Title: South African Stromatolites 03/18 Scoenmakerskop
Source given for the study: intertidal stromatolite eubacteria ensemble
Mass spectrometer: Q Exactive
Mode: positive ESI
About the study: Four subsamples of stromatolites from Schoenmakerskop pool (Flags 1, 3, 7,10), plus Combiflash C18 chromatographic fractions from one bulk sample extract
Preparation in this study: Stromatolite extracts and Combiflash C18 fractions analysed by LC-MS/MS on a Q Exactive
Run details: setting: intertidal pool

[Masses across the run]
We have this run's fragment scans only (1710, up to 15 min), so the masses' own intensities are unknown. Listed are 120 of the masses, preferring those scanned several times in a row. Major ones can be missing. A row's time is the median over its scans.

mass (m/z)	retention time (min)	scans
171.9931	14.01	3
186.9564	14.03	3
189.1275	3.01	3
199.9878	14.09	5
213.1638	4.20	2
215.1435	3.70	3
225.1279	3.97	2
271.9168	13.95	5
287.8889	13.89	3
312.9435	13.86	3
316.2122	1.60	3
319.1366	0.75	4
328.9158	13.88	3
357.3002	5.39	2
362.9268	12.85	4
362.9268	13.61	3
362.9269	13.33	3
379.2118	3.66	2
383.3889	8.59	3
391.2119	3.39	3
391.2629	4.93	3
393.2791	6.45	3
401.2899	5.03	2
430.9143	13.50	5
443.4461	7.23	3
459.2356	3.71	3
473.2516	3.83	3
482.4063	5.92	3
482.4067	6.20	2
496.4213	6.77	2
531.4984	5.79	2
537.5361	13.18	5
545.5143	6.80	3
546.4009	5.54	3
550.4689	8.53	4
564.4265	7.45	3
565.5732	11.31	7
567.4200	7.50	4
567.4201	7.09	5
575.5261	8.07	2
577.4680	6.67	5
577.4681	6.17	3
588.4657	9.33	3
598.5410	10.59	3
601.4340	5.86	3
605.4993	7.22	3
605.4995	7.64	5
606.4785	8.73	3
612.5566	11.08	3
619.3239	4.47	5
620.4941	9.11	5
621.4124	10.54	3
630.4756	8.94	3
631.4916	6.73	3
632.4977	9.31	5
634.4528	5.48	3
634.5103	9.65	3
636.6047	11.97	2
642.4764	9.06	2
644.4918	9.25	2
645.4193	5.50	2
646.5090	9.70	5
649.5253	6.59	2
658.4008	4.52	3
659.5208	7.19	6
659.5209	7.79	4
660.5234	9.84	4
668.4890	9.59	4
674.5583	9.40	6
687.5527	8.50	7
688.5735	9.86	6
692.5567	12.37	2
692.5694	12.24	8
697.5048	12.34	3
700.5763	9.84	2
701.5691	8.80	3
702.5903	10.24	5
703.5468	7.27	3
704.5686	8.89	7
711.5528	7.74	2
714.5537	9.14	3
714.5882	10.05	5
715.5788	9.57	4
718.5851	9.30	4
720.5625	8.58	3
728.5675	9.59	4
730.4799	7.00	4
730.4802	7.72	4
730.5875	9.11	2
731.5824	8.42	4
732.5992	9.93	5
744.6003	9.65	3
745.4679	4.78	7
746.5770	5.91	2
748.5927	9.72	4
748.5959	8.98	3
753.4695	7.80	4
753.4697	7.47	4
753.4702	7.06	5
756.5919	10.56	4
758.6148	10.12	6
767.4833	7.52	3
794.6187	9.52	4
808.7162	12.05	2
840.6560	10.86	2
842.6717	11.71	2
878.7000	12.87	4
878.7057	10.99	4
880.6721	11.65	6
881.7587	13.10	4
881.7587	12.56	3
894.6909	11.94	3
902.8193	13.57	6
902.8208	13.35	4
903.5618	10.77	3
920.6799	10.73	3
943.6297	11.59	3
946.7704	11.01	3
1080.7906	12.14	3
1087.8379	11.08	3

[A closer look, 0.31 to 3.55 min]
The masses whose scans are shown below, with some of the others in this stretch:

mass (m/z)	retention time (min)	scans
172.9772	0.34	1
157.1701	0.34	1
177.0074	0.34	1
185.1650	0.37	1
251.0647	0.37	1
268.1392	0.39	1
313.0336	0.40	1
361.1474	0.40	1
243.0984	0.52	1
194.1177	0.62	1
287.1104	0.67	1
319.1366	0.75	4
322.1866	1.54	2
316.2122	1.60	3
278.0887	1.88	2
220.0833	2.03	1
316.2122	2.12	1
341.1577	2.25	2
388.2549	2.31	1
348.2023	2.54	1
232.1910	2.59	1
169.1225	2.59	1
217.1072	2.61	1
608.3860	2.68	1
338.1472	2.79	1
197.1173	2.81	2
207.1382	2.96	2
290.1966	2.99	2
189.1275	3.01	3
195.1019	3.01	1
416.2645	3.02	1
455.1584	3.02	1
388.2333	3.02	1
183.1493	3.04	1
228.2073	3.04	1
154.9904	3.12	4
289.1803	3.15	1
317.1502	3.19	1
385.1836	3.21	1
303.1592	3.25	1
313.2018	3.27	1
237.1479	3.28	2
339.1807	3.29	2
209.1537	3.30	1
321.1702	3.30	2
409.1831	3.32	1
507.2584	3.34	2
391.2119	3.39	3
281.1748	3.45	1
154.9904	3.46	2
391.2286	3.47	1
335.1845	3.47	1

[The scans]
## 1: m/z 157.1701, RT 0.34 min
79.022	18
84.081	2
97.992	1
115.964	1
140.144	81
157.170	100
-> C9H21N2+; most likely C9H20N2 as [M+H]+. No structure assigned. (p = 0.75).
Structure candidates for C9H20N2 [M+H]+, most likely first: 4-Amino-2,2,6,6-tetramethylpyridine, CC1(C)CC(N)CC(C)(C)N1, p=17% | none of these, p=83%

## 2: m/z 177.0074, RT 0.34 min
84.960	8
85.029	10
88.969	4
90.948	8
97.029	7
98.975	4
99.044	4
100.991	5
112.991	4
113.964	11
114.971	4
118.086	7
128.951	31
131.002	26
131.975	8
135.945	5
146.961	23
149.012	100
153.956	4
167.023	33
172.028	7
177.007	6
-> Reads as inorganic or metal-containing ion. (p = 0.80)

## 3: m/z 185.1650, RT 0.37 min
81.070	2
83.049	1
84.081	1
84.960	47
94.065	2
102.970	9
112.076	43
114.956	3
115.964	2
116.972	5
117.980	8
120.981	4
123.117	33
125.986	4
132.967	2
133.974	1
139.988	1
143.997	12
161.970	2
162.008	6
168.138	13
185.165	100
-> Neutral losses: NH3 to 168.138. The ion is C10H21N2O+. (p = 0.96)

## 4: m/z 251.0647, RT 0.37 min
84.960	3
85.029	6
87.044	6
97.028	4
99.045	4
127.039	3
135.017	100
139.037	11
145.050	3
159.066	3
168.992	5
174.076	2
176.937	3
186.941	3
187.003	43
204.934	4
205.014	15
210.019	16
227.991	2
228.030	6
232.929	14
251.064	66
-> Likely deoxyuridine, O=c1ccn(C2CC(O)C(CO)O2)c(=O)[nH]1 or a close isomer (C9H12N2O5, [M+Na]+). (p = 0.73).
Structure candidates for C9H12N2O5 [M+Na]+, most likely first: deoxyuridine, O=c1ccn(C2CC(O)C(CO)O2)c(=O)[nH]1, p=50% | none of these, p=50%

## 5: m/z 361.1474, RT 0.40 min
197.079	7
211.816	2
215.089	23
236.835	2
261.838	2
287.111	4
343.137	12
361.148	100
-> Ion formula probably C14H26NaO9+. (p = 0.51)

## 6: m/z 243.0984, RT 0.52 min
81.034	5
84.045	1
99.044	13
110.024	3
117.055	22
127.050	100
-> Putatively Thymidine (C10H14N2O5, [M+H]+): Cc1cn(C2CC(O)C(CO)O2)c(=O)[nH]c1=O

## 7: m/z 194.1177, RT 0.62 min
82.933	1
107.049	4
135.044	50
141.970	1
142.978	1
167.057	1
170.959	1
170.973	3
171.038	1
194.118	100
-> The ion is C11H16NO2+. (p = 0.99)

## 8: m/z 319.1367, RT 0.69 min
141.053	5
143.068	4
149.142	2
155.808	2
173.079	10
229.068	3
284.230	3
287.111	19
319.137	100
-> C12H24NaO8+; most likely C12H24O8 as [M+Na]+. No structure assigned. (p = 0.97)

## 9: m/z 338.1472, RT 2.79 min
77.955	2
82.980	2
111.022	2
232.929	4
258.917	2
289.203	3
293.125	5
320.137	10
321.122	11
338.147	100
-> Neutral losses: H2O to 320.137, CH3NO to 293.125. Candidate ion formulas, none certain: C17H21N3NaO3+, score 0.38. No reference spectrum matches.

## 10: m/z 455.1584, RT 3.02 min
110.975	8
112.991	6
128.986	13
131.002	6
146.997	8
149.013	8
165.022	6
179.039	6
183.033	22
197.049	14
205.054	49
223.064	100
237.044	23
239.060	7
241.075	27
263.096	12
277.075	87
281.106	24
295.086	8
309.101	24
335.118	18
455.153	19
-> Neutral losses: C6H10O4 to 309.101. Candidate ion formulas, none certain: C18H33O9P2+, score 0.15. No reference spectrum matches.

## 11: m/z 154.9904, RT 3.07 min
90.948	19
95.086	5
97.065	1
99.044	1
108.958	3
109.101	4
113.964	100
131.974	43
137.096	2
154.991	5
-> Probably not a sample metabolite as such: iron adduct ion, FeC4H7N2O+. (p = 0.92)

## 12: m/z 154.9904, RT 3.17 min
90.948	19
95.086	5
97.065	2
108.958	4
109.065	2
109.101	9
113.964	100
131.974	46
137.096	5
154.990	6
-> Probably not a sample metabolite as such: iron adduct ion, FeC4H7N2O+. (p = 0.92)

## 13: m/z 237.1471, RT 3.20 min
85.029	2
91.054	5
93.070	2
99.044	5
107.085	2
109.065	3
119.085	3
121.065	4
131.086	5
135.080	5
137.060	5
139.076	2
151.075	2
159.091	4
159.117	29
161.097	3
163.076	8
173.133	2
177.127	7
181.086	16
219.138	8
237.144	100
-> Small ions: 159.117 C12H15+, 131.086 C10H11+, 121.065 C8H9O+, 109.065 C7H9O+, 91.054 C7H7+. Commonly read as 91.054 (benzyl or tropylium), though other structures fit. No formula scored well. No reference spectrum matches.

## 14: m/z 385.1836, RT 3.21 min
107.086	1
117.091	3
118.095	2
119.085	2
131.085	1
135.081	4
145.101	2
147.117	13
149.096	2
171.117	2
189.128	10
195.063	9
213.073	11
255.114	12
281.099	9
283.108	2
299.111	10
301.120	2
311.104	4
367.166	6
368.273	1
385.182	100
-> Small ions: 149.096 C10H13O+, 147.117 C11H15+, 145.101 C11H13+, 135.081 C9H11O+, 119.085 C9H11+. No formula scored well. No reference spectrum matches.

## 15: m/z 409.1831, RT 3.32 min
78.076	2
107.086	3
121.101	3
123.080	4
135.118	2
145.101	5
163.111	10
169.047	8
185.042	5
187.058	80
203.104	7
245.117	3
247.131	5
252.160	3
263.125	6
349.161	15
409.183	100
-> Neutral losses: C2H4O2 to 349.161. Ion formula probably C19H30NaO8+. (p = 0.86)

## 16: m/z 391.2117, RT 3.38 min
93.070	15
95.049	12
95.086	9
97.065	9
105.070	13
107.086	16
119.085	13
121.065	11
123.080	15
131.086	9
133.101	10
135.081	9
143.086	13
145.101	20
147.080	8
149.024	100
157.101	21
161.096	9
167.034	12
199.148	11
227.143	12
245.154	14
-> Neutral losses: C6H10O4 to 245.154. C22H31O6+; most likely C22H30O6 as [M+H]+. No structure assigned. (p = 0.84)

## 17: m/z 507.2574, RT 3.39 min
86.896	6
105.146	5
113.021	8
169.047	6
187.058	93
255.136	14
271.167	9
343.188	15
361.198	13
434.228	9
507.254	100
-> Neutral losses: C6H10O4 to 361.198. Candidate ion formulas, none certain: C25H40NaO9+, score 0.43. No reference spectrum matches.

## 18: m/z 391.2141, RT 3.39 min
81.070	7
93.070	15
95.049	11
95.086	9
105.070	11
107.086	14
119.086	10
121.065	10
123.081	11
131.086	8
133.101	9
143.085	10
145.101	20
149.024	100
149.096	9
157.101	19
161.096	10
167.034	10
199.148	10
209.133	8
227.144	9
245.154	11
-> C22H31O6+; most likely C22H30O6 as [M+H]+. No structure assigned. A better scan would help confirm this. (p = 0.78)

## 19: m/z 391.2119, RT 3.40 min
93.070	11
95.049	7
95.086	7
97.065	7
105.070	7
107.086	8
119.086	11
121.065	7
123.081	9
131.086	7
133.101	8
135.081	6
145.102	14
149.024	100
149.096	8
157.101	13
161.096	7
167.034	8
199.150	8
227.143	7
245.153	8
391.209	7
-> C22H31O6+; most likely C22H30O6 as [M+H]+. No structure assigned. A better scan would help confirm this. (p = 0.78)

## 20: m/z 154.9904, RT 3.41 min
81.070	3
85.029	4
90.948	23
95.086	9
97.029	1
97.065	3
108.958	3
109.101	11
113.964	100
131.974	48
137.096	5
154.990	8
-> Probably not a sample metabolite as such: iron adduct ion, FeC4H7N2O+. (p = 0.92)

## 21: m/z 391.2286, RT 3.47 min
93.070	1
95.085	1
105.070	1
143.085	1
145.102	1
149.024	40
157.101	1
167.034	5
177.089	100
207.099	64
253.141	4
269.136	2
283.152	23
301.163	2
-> [M+H]+ of C15H30N6O6, probably Hexa(methoxymethyl)melamine, COCN(COC)c1nc(N(COC)COC)nc(N(COC)COC)n1. (p = 0.79). Class: Organonitrogen compounds.
Structure candidates for C15H30N6O6 [M+H]+, most likely first: Hexa(methoxymethyl)melamine, COCN(COC)c1nc(N(COC)COC)nc(N(COC)COC)n1, p=79% | none of these, p=21%

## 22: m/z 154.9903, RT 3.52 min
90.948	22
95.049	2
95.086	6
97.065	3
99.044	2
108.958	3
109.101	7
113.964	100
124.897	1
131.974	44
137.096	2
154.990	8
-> Probably not a sample metabolite as such: iron adduct ion, FeC4H7N2O+. (p = 0.92)

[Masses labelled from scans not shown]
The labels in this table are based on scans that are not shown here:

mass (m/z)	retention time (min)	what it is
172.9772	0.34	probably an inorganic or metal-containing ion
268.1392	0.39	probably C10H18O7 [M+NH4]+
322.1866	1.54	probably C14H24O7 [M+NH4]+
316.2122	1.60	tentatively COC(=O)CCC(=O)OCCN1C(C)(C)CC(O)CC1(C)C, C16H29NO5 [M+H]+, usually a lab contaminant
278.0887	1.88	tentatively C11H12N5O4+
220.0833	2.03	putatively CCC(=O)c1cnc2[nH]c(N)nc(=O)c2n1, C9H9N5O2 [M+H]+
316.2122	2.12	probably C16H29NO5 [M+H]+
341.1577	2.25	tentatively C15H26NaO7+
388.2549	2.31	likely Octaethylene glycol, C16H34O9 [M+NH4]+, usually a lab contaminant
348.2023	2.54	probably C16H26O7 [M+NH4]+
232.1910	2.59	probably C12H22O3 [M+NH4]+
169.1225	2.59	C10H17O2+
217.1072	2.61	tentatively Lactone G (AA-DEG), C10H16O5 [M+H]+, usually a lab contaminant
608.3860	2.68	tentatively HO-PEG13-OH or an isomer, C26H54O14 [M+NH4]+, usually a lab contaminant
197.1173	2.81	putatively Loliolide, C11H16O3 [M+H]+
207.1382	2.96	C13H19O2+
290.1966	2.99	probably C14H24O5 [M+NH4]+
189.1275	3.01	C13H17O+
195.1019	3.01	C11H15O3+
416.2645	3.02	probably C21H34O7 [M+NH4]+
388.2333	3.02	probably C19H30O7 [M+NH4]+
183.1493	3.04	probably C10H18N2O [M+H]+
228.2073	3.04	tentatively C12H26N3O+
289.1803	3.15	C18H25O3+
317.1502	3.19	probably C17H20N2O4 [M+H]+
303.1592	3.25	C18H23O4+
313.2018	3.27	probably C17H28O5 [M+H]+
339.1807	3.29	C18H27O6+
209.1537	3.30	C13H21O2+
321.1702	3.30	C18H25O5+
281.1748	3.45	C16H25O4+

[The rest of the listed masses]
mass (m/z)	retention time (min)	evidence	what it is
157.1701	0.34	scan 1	probably C9H20N2 [M+H]+
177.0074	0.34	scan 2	probably an inorganic or metal-containing ion
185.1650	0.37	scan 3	C10H21N2O+
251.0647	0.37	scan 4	likely deoxyuridine or an isomer, C9H12N2O5 [M+Na]+
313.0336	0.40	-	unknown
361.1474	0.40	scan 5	tentatively C14H26NaO9+
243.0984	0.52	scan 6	putatively Thymidine, C10H14N2O5 [M+H]+
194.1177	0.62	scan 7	C11H16NO2+
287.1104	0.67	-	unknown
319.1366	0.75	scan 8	probably C12H24O8 [M+Na]+
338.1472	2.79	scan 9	unknown
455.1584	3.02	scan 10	unknown
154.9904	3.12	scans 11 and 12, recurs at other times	probably an iron adduct ion (perhaps background, or a peak's tail)
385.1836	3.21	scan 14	unknown
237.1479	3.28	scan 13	unknown
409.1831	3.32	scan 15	tentatively C19H30NaO8+
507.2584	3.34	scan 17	unknown
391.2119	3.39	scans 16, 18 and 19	probably C22H30O6 [M+H]+
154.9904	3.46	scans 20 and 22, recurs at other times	probably an iron adduct ion (perhaps background, or a peak's tail)
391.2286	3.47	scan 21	likely Hexa(methoxymethyl)melamine, C15H30N6O6 [M+H]+, usually a lab contaminant
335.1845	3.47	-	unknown